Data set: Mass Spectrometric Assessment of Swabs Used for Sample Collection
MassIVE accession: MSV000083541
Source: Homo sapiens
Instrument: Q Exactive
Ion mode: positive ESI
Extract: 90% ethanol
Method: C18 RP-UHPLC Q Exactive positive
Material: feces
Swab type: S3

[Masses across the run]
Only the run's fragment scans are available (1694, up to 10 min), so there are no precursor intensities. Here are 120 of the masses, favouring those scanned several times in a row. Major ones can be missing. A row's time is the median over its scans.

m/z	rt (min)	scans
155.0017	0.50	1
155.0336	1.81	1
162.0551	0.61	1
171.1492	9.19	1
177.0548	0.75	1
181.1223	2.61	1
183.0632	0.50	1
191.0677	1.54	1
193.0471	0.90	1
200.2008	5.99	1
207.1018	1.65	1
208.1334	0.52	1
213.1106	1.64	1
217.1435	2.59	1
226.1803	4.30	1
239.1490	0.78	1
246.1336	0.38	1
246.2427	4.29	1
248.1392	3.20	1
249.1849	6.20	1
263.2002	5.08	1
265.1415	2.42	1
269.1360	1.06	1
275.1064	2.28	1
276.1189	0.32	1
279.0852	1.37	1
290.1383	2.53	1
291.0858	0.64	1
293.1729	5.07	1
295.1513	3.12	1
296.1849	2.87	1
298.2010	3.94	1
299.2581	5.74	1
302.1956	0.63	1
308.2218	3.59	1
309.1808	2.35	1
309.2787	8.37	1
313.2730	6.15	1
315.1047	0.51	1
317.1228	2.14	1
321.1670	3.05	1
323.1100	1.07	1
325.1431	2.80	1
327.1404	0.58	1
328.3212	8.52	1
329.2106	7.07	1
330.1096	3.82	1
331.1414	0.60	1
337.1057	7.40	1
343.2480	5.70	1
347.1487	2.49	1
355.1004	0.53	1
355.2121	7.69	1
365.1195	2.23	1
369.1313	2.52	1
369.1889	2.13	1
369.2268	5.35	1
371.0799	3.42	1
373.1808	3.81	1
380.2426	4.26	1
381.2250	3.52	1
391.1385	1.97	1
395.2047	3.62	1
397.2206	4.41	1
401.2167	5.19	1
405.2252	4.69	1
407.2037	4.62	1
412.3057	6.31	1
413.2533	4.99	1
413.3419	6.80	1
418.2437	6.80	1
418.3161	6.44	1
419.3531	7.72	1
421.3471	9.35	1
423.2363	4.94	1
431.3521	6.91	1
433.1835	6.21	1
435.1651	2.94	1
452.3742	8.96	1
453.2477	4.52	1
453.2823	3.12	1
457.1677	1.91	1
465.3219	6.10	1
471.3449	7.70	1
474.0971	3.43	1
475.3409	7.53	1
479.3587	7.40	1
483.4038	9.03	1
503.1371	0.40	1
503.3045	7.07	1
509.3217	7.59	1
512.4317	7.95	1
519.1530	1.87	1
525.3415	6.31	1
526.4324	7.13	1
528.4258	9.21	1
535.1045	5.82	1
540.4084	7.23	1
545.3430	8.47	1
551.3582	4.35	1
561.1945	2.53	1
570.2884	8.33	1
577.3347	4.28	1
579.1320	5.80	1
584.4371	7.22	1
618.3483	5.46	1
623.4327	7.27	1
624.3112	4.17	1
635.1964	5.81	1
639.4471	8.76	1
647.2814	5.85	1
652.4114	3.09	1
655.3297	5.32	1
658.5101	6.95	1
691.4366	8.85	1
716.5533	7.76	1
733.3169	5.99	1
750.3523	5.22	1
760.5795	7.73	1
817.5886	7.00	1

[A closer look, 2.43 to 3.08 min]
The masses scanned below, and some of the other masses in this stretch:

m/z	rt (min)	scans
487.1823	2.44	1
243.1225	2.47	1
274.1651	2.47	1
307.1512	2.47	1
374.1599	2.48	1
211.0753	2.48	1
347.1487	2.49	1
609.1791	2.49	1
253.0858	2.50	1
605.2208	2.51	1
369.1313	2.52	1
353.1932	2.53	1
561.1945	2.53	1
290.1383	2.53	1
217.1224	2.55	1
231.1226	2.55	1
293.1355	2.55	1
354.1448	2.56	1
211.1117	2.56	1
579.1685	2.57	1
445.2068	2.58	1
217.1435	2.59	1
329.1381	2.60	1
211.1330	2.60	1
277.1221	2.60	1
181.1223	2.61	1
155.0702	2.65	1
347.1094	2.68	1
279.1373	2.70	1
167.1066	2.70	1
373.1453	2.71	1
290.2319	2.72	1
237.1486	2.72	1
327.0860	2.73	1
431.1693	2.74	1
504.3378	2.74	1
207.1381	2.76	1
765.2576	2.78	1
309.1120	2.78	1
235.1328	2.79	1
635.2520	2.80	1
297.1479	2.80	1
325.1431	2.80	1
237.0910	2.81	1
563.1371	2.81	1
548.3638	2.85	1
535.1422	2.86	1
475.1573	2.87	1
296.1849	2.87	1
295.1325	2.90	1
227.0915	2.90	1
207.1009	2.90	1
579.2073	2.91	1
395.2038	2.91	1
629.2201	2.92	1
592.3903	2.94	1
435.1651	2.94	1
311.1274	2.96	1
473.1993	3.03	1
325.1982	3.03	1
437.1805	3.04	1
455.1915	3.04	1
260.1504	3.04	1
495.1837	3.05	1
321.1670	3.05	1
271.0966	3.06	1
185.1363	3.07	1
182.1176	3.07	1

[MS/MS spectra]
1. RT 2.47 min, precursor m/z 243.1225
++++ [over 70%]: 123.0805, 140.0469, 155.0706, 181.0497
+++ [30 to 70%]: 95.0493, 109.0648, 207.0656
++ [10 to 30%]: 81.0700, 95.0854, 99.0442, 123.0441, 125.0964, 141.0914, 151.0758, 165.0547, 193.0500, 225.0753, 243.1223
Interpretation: Ion formula C12H19O5+; adduct and structure open.
Annotated peaks: 243.1223 C12H19O5+ precursor | 181.0497 C9H9O4+ | 165.0547 C9H9O3+ | 155.0706 C8H11O3+ | 151.0758 C9H11O2+ | 141.0914 C8H13O2+ | 140.0469 C7H8O3+• | 123.0805 C8H11O+ | 123.0441 C7H7O2+ | 109.0648 C7H9O+ | 99.0442 C5H7O2+ | 95.0854 C7H11+ | 95.0493 C6H7O+ | 81.0700 C6H9+

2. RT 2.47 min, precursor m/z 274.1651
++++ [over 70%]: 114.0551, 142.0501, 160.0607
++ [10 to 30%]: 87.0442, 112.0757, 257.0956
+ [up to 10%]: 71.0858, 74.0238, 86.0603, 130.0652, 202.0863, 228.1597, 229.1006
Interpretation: Ion C13H24NO5+, likely [M+H]+ of C13H23NO5; structure open.
Chance of each structure for C13H23NO5 [M+H]+: CCCCCC(=O)CC(NCCCC(=O)O)C(=O)O (in silico): 21% | something else: 79%
Annotated peaks: 228.1597 C12H22NO3+ | 160.0607 C6H10NO4+ | 142.0501 C6H8NO3+ | 130.0652 C9H8N+ | 114.0551 C5H8NO2+ | 112.0757 C6H10NO+ | 87.0442 C4H7O2+ | 86.0603 C4H8NO+

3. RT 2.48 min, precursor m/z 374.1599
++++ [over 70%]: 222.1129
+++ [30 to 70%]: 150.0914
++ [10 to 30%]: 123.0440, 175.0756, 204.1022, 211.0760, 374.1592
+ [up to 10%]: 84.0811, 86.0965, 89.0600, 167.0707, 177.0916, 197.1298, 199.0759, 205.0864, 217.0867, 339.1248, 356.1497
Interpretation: Ion C20H24NO6+, likely [M+H]+ of C20H23NO6; structure open.
Chance of each structure for C20H23NO6 [M+H]+: Oc1ccc(C2Oc3cc(O)c(C4CCCCN4)c(O)c3CC2O)cc1O (in silico): 8% | Oc1ccc(C2Oc3c(c(O)cc(O)c3C3CCCCN3)CC2O)cc1O (in silico): 4% | something else: 88%
Annotated peaks: 374.1592 C20H24NO6+ precursor | 356.1497 C20H22NO5+ | 222.1129 C12H16NO3+ | 217.0867 C13H13O3+ | 211.0760 C14H11O2+ | 204.1022 C12H14NO2+ | 175.0756 C11H11O2+ | 167.0707 C9H11O3+ | 150.0914 C9H12NO+ | 123.0440 C7H7O2+ | 89.0600 C4H9O2+ | 86.0965 C5H12N+

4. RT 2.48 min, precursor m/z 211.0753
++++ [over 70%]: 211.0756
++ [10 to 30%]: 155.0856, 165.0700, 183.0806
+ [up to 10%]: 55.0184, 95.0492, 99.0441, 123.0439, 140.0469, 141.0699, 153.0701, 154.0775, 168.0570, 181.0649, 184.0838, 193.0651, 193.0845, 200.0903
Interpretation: Ion formula C14H11O2+; adduct and structure open.
Annotated peaks: 211.0756 C14H11O2+ precursor | 193.0651 C14H9O+ | 183.0806 C13H11O+ | 181.0649 C13H9O+ | 168.0570 C12H8O+• | 165.0700 C13H9+ | 155.0856 C12H11+ | 153.0701 C12H9+ | 141.0699 C11H9+ | 123.0439 C7H7O2+ | 95.0492 C6H7O+ | 55.0184 C3H3O+

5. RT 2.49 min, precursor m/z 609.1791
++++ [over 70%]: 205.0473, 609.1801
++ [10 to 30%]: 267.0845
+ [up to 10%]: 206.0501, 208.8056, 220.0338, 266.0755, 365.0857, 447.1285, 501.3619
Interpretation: Ion C26H34NaO15+, likely [M+Na]+ of C26H34O15; structure open.
Chance of each structure for C26H34O15 [M+Na]+: COc1cc(C(=O)OCC2OC(OC(CO)C(O)c3cc(OC)c(O)c(OC)c3)C(O)C(O)C2O)cc(OC)c1O: 22% | COc1cc(C(=O)OCC2OC(Oc3c(OC)cc(C(O)C(O)CO)cc3OC)C(O)C(O)C2O)cc(OC)c1O (in silico): 15% | something else: 63%
Annotated peaks: 609.1801 C26H34NaO15+ precursor | 267.0845 C11H16NaO6+ | 205.0473 C9H10NaO4+

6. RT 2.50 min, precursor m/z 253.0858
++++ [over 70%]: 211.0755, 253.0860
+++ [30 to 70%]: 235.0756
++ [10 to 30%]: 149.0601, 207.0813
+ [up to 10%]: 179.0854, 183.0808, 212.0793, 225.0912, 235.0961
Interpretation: Ion formula C16H13O3+; adduct and structure open.
Annotated peaks: 253.0860 C16H13O3+ precursor | 235.0756 C16H11O2+ | 225.0912 C15H13O2+ | 211.0755 C14H11O2+ | 207.0813 C15H11O+ | 183.0808 C13H11O+ | 179.0854 C14H11+ | 149.0601 C9H9O2+

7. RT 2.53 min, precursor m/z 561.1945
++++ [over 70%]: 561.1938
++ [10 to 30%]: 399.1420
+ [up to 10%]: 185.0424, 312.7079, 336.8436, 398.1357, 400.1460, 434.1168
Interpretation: Ion C26H34NaO12+, likely [M+Na]+ of C26H34O12; structure open.
Annotated peaks: 561.1938 C26H34NaO12+ precursor | 399.1420 C20H24NaO7+ | 398.1357 C20H23NaO7+• | 185.0424 C6H10NaO5+

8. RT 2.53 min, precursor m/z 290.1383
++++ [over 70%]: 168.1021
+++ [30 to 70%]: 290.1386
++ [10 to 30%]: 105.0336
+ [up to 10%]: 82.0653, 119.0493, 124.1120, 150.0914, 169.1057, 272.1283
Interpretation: [M+H]+, C16H19NO4, CN1C2CCC1C(C(=O)O)C(OC(=O)c1ccccc1)C2, Benzoylecgonine [level 2].
Annotated peaks: 290.1386 C16H20NO4+ precursor | 272.1283 C16H18NO3+ | 168.1021 C9H14NO2+ from *C1CC2CCC(C1C(=O)O)N2C | 150.0914 C9H12NO+ | 124.1120 C8H14N+ | 119.0493 C8H7O+ | 105.0336 C7H5O+ benzoyl | 82.0653 C5H8N+

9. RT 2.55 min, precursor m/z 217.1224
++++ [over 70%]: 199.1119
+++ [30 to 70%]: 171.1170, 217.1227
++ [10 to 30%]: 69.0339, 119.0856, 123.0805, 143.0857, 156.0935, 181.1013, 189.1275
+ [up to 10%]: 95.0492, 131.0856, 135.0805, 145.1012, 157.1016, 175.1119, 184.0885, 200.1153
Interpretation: Ion formula C14H17O2+; adduct and structure open.
Annotated peaks: 217.1227 C14H17O2+ precursor | 199.1119 C14H15O+ | 189.1275 C13H17O+ | 181.1013 C14H13+ | 175.1119 C12H15O+ | 171.1170 C13H15+ | 157.1016 C12H13+ | 156.0935 C12H12+• | 145.1012 C11H13+ | 143.0857 C11H11+ | 135.0805 C9H11O+ | 131.0856 C10H11+ | 123.0805 C8H11O+ | 119.0856 C9H11+ | 95.0492 C6H7O+ | 69.0339 C4H5O+

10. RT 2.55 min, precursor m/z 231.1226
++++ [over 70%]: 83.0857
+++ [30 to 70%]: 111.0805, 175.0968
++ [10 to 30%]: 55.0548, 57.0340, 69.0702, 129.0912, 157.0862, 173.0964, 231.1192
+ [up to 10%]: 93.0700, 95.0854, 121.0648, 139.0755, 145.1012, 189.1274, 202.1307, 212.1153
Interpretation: Ion formula C11H19O5+; adduct and structure open.
Chance of each structure for C11H18O5 [M+H]+: 8-(oxiran-2-ylmethoxy)-8-oxooctanoic acid, O=C(O)CCCCCCC(=O)OCC1CO1: 24% | O=C1CCCCCCC(=O)OC(CO)CO1 (in silico): 3% | something else: 73%
Annotated peaks: 175.0968 C8H15O4+ | 157.0862 C8H13O3+ | 139.0755 C8H11O2+ | 129.0912 C7H13O2+ | 121.0648 C8H9O+ | 111.0805 C7H11O+ | 95.0854 C7H11+ | 93.0700 C7H9+ | 83.0857 C6H11+ | 69.0702 C5H9+ | 57.0340 C3H5O+ | 55.0548 C4H7+

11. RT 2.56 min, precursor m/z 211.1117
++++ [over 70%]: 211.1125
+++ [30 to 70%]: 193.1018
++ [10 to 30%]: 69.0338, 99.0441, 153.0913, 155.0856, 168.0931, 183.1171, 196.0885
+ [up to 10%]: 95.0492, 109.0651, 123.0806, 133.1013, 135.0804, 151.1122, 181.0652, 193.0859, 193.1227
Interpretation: Ion formula C15H15O+; adduct and structure open.
Annotated peaks: 211.1125 C15H15O+ precursor | 196.0885 C14H12O+• | 193.1018 C15H13+ | 183.1171 C14H15+ | 181.0652 C13H9O+ | 168.0931 C13H12+• | 155.0856 C12H11+ | 135.0804 C9H11O+ | 123.0806 C8H11O+ | 109.0651 C7H9O+ | 95.0492 C6H7O+ | 69.0338 C4H5O+

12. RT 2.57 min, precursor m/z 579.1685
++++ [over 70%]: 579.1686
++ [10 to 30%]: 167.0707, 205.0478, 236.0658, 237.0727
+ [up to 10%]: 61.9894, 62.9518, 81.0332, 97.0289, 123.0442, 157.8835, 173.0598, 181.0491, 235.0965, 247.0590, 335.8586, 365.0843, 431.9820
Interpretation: Ion C25H32NaO14+, likely [M+Na]+ of C25H32O14; structure open.
Chance of each structure for C25H32O14 [M+Na]+: COc1cc(C(O)C(O)CO)ccc1OC1OC(COC(=O)c2cc(OC)c(O)c(OC)c2)C(O)C(O)C1O (in silico): 15% | COc1cc(C(=O)OCC2OC(Oc3c(OC)cc(C(O)CO)cc3OC)C(O)C(O)C2O)cc(OC)c1O (in silico): 3% | something else: 82%
Annotated peaks: 579.1686 C25H32NaO14+ precursor | 365.0843 C15H18NaO9+ | 247.0590 C11H12NaO5+ | 237.0727 C10H14NaO5+ | 236.0658 C10H13NaO5+• | 235.0965 C13H15O4+ | 205.0478 C9H10NaO4+ | 181.0491 C9H9O4+ | 173.0598 C11H9O2+ | 167.0707 C9H11O3+ | 123.0442 C7H7O2+ | 97.0289 C5H5O2+ | 81.0332 C5H5O+

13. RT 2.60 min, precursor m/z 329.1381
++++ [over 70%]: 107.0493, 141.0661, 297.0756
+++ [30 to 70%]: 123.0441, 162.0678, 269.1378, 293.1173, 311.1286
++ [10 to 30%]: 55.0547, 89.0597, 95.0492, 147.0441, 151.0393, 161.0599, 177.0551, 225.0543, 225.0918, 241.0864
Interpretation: Ion formula C19H21O5+; adduct and structure open.
Annotated peaks: 311.1286 C19H19O4+ | 293.1173 C19H17O3+ | 241.0864 C15H13O3+ | 225.0918 C15H13O2+ | 225.0543 C14H9O3+ | 177.0551 C10H9O3+ | 162.0678 C10H10O2+• | 161.0599 C10H9O2+ | 151.0393 C8H7O3+ | 147.0441 C9H7O2+ | 123.0441 C7H7O2+ | 107.0493 C7H7O+ | 95.0492 C6H7O+ | 55.0547 C4H7+

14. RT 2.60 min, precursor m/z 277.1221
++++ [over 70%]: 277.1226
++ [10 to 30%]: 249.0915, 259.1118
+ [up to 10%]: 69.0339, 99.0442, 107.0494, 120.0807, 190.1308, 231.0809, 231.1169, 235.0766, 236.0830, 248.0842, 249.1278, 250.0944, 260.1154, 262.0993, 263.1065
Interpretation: The ion is best explained as C19H17O2+.
Annotated peaks: 277.1226 C19H17O2+ precursor | 263.1065 C18H15O2+ | 262.0993 C18H14O2+• | 259.1118 C19H15O+ | 249.1278 C18H17O+ | 249.0915 C17H13O2+ | 236.0830 C16H12O2+• | 235.0766 C16H11O2+ | 231.1169 C18H15+ | 231.0809 C17H11O+ | 107.0494 C7H7O+ | 99.0442 C5H7O2+ | 69.0339 C4H5O+

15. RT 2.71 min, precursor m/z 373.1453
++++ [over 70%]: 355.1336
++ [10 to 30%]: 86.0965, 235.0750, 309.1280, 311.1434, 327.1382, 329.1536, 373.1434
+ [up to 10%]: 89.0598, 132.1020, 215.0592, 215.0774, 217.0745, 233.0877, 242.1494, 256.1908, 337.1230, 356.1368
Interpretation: Fragments with one fitting formula: 89.0598 C4H9O2+, 86.0965 C5H12N+. Possible markers: 86.0965 (leucine or isoleucine immonium). Formula: undetermined. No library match.

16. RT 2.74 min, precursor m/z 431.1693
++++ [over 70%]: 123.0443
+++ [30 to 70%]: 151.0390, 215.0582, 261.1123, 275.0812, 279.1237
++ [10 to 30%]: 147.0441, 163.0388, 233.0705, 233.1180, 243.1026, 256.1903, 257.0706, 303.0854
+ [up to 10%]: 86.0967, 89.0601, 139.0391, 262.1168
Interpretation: Ion C23H27O8+, likely [M+H]+ of C23H26O8; structure open.
Annotated peaks: 303.0854 C16H15O6+ | 279.1237 C15H19O5+ | 261.1123 C15H17O4+ | 243.1026 C15H15O3+ | 233.1180 C14H17O3+ | 163.0388 C9H7O3+ | 151.0390 C8H7O3+ | 147.0441 C9H7O2+ | 139.0391 C7H7O3+ | 123.0443 C7H7O2+ | 89.0601 C4H9O2+

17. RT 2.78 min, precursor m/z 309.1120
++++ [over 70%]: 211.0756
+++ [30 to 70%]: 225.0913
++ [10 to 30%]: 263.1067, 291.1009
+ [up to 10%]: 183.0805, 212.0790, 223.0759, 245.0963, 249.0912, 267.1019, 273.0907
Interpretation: Ion formula C19H17O4+; adduct and structure open.
Annotated peaks: 291.1009 C19H15O3+ | 273.0907 C19H13O2+ | 263.1067 C18H15O2+ | 249.0912 C17H13O2+ | 245.0963 C18H13O+ | 225.0913 C15H13O2+ | 223.0759 C15H11O2+ | 211.0756 C14H11O2+

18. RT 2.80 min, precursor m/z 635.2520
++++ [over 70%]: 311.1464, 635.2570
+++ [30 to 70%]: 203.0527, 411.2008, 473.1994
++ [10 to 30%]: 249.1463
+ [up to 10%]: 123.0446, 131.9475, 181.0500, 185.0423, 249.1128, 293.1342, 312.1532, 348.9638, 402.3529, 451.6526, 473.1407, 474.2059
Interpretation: Precursor loses C6H10O5 to 473.1994, C12H20O10 to 311.1464. Fragments with one fitting formula: 123.0446 C7H7O2+. Formula: undetermined. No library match.

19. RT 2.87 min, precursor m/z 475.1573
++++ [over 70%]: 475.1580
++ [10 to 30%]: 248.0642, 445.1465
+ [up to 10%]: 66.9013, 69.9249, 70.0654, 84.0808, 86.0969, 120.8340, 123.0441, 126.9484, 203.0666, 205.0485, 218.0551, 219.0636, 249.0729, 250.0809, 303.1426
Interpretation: Ion C22H28NaO10+, likely [M+Na]+ of C22H28O10; structure open.
Chance of each structure for C22H28O10 [M+Na]+: COc1cc(C(O)C(CO)Oc2c(OC)cc(C(=O)CCO)cc2OC)cc(OC)c1O (in silico): 11% | COc1cc(C(O)C(CO)Oc2c(OC)cc(C3OC3CO)cc2OC)cc(OC)c1O (in silico): 3% | something else: 86%
Annotated peaks: 475.1580 C22H28NaO10+ precursor | 445.1465 C21H26NaO9+ | 250.0809 C11H15NaO5+• | 249.0729 C11H14NaO5+ | 219.0636 C10H12NaO4+ | 218.0551 C10H11NaO4+• | 123.0441 C7H7O2+

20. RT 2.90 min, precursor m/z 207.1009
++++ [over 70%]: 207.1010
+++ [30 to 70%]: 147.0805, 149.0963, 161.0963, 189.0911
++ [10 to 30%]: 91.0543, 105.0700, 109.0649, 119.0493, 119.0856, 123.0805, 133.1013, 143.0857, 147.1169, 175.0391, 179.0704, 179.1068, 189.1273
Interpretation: Ion formula C12H15O3+; adduct and structure open.
Annotated peaks: 207.1010 C12H15O3+ precursor | 189.0911 C12H13O2+ | 179.1068 C11H15O2+ | 179.0704 C10H11O3+ | 161.0963 C11H13O+ | 149.0963 C10H13O+ | 147.0805 C10H11O+ | 143.0857 C11H11+ | 133.1013 C10H13+ | 123.0805 C8H11O+ | 119.0856 C9H11+ | 119.0493 C8H7O+ | 109.0649 C7H9O+ | 105.0700 C8H9+ | 91.0543 C7H7+

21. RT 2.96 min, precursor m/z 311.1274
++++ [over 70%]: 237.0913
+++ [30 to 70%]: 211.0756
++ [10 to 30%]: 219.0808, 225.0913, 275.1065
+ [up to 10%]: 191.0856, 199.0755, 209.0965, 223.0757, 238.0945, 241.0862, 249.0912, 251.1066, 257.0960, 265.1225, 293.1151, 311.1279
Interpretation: Ion formula C19H19O4+; adduct and structure open.
Annotated peaks: 311.1279 C19H19O4+ precursor | 275.1065 C19H15O2+ | 265.1225 C18H17O2+ | 251.1066 C17H15O2+ | 249.0912 C17H13O2+ | 241.0862 C15H13O3+ | 237.0913 C16H13O2+ | 225.0913 C15H13O2+ | 219.0808 C16H11O+ | 211.0756 C14H11O2+ | 209.0965 C15H13O+ | 199.0755 C13H11O2+

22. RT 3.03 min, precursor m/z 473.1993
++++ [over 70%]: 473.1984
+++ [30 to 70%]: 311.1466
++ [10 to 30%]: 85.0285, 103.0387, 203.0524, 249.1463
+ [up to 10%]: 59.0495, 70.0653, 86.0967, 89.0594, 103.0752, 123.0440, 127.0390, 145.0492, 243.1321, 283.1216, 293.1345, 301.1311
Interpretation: Ion C20H34NaO11+, likely [M+Na]+ of C20H34O11; structure open.
Annotated peaks: 473.1984 C20H34NaO11+ precursor | 311.1466 C14H24NaO6+ | 249.1463 C13H22NaO3+ | 203.0524 C6H12NaO6+ | 145.0492 C6H9O4+ | 127.0390 C6H7O3+ | 123.0440 C7H7O2+ | 103.0752 C5H11O2+ | 103.0387 C4H7O3+ | 89.0594 C4H9O2+ | 85.0285 C4H5O2+ | 59.0495 C3H7O+

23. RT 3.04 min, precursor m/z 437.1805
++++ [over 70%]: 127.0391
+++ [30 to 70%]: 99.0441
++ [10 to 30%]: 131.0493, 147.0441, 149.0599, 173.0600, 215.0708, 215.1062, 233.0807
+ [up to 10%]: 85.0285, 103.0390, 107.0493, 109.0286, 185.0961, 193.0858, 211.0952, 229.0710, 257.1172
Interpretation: Best ion formula, uncertain: C22H29O9+.
Annotated peaks: 257.1172 C16H17O3+ | 233.0807 C13H13O4+ | 229.0710 C10H13O6+ | 215.1062 C14H15O2+ | 215.0708 C13H11O3+ | 193.0858 C11H13O3+ | 185.0961 C13H13O+ | 173.0600 C11H9O2+ | 149.0599 C9H9O2+ | 147.0441 C9H7O2+ | 131.0493 C9H7O+ | 127.0391 C6H7O3+ | 109.0286 C6H5O2+ | 107.0493 C7H7O+ | 103.0390 C4H7O3+ | 99.0441 C5H7O2+ | 85.0285 C4H5O2+

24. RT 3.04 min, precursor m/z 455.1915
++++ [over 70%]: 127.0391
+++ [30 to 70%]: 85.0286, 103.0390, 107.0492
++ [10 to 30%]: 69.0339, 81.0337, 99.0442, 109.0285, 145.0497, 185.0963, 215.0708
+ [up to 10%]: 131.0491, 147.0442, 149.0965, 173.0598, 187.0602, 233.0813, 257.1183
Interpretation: Ion C22H31O10+, likely [M+H]+ of C22H30O10; structure open.
Annotated peaks: 257.1183 C16H17O3+ | 233.0813 C13H13O4+ | 215.0708 C13H11O3+ | 187.0602 C8H11O5+ | 185.0963 C13H13O+ | 173.0598 C11H9O2+ | 149.0965 C10H13O+ | 147.0442 C9H7O2+ | 145.0497 C6H9O4+ | 131.0491 C9H7O+ | 127.0391 C6H7O3+ | 109.0285 C6H5O2+ | 107.0492 C7H7O+ | 103.0390 C4H7O3+ | 99.0442 C5H7O2+ | 85.0286 C4H5O2+ | 81.0337 C5H5O+ | 69.0339 C4H5O+

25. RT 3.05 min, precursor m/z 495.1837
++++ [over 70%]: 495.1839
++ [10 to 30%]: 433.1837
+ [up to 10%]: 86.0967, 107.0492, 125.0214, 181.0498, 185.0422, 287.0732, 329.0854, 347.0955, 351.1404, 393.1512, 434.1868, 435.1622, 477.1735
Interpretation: Tentatively CC(CCc1ccc(O)cc1)OC1OC(COC(=O)CC(C)(O)CC(=O)O)C(O)C(O)C1O or a related isomer (C22H32O11, [M+Na]+).
Chance of each structure for C22H32O11 [M+Na]+: CC(CCc1ccc(O)cc1)OC1OC(COC(=O)CC(C)(O)CC(=O)O)C(O)C(O)C1O: 21% | something else: 79%
Annotated peaks: 495.1839 C22H32NaO11+ precursor | 477.1735 C22H30NaO10+ | 435.1622 C20H28NaO9+ | 433.1837 C21H30NaO8+ | 393.1512 C18H26NaO8+ | 351.1404 C16H24NaO7+ | 347.0955 C12H20NaO10+ | 329.0854 C12H18NaO9+ | 287.0732 C10H16NaO8+ | 185.0422 C6H10NaO5+ | 181.0498 C9H9O4+ | 107.0492 C7H7O+

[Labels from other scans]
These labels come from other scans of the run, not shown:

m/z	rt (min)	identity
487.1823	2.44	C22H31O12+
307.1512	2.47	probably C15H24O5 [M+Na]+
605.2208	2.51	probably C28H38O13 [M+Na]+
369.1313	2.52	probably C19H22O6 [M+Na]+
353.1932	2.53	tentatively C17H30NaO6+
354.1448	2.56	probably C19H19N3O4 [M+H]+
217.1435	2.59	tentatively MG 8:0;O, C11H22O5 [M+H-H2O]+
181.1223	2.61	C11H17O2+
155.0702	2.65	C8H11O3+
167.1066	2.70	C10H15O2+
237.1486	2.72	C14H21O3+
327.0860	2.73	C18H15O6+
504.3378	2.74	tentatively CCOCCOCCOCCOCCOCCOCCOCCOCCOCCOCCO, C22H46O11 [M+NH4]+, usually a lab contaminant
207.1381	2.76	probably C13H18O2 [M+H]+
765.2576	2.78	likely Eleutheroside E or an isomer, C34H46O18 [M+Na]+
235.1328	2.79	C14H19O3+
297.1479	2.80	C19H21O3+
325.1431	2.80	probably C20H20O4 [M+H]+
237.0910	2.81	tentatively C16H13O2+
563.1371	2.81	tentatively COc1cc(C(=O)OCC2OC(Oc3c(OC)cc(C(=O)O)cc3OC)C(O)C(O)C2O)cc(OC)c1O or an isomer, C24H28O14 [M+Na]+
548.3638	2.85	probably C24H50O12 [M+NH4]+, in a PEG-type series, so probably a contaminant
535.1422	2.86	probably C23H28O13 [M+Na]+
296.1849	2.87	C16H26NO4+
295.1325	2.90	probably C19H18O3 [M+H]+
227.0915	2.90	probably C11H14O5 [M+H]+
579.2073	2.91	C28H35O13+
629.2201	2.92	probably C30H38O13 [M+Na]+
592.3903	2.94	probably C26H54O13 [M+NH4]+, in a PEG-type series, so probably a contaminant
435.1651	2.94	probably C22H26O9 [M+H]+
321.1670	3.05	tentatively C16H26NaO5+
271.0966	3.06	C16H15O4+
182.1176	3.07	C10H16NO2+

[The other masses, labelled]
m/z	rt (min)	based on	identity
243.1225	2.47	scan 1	C12H19O5+
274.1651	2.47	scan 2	probably C13H23NO5 [M+H]+
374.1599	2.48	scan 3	probably C20H23NO6 [M+H]+
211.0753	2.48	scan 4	C14H11O2+
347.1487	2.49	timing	probably [M+H]+ of the molecule that gives 369.1313 (C19H22O6)
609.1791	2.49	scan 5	probably C26H34O15 [M+Na]+
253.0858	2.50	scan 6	C16H13O3+
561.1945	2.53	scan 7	probably C26H34O12 [M+Na]+
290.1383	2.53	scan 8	putatively Benzoylecgonine, C16H19NO4 [M+H]+
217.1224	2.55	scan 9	C14H17O2+
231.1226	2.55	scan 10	C11H19O5+
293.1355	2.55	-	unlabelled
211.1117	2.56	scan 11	C15H15O+
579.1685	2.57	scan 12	probably C25H32O14 [M+Na]+
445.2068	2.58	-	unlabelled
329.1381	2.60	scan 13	C19H21O5+
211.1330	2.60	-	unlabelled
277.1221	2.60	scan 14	C19H17O2+
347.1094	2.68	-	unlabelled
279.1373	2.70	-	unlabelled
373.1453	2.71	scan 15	unlabelled
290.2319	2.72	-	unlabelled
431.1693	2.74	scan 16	probably C23H26O8 [M+H]+
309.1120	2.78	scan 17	C19H17O4+
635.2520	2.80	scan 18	unlabelled
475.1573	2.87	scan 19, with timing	probably [2M+Na]+ of the molecule that gives 227.0915 (C11H14O5)
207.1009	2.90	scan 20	C12H15O3+
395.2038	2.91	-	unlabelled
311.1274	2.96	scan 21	C19H19O4+
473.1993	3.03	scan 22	probably C20H34O11 [M+Na]+
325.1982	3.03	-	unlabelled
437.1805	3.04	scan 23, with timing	probably [M+H-H2O]+ of the molecule that gives 455.1915 (C22H30O10)
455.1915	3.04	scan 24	probably C22H30O10 [M+H]+
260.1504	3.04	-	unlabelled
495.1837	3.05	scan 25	tentatively CC(CCc1ccc(O)cc1)OC1OC(COC(=O)CC(C)(O)CC(=O)O)C(O)C(O)C1O or an isomer, C22H32O11 [M+Na]+
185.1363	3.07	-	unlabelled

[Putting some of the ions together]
- At 2.52 min, 2 masses probably come from one molecule, C19H22O6: 369.1313 [M+Na]+ and 347.1487 [M+H]+.
- At 2.90 min, 2 masses probably come from one molecule, C11H14O5: 227.0915 [M+H]+ and 475.1573 [2M+Na]+.
- At 3.04 min, 2 masses probably come from one molecule, C22H30O10: 455.1915 [M+H]+ and 437.1805 [M+H-H2O]+.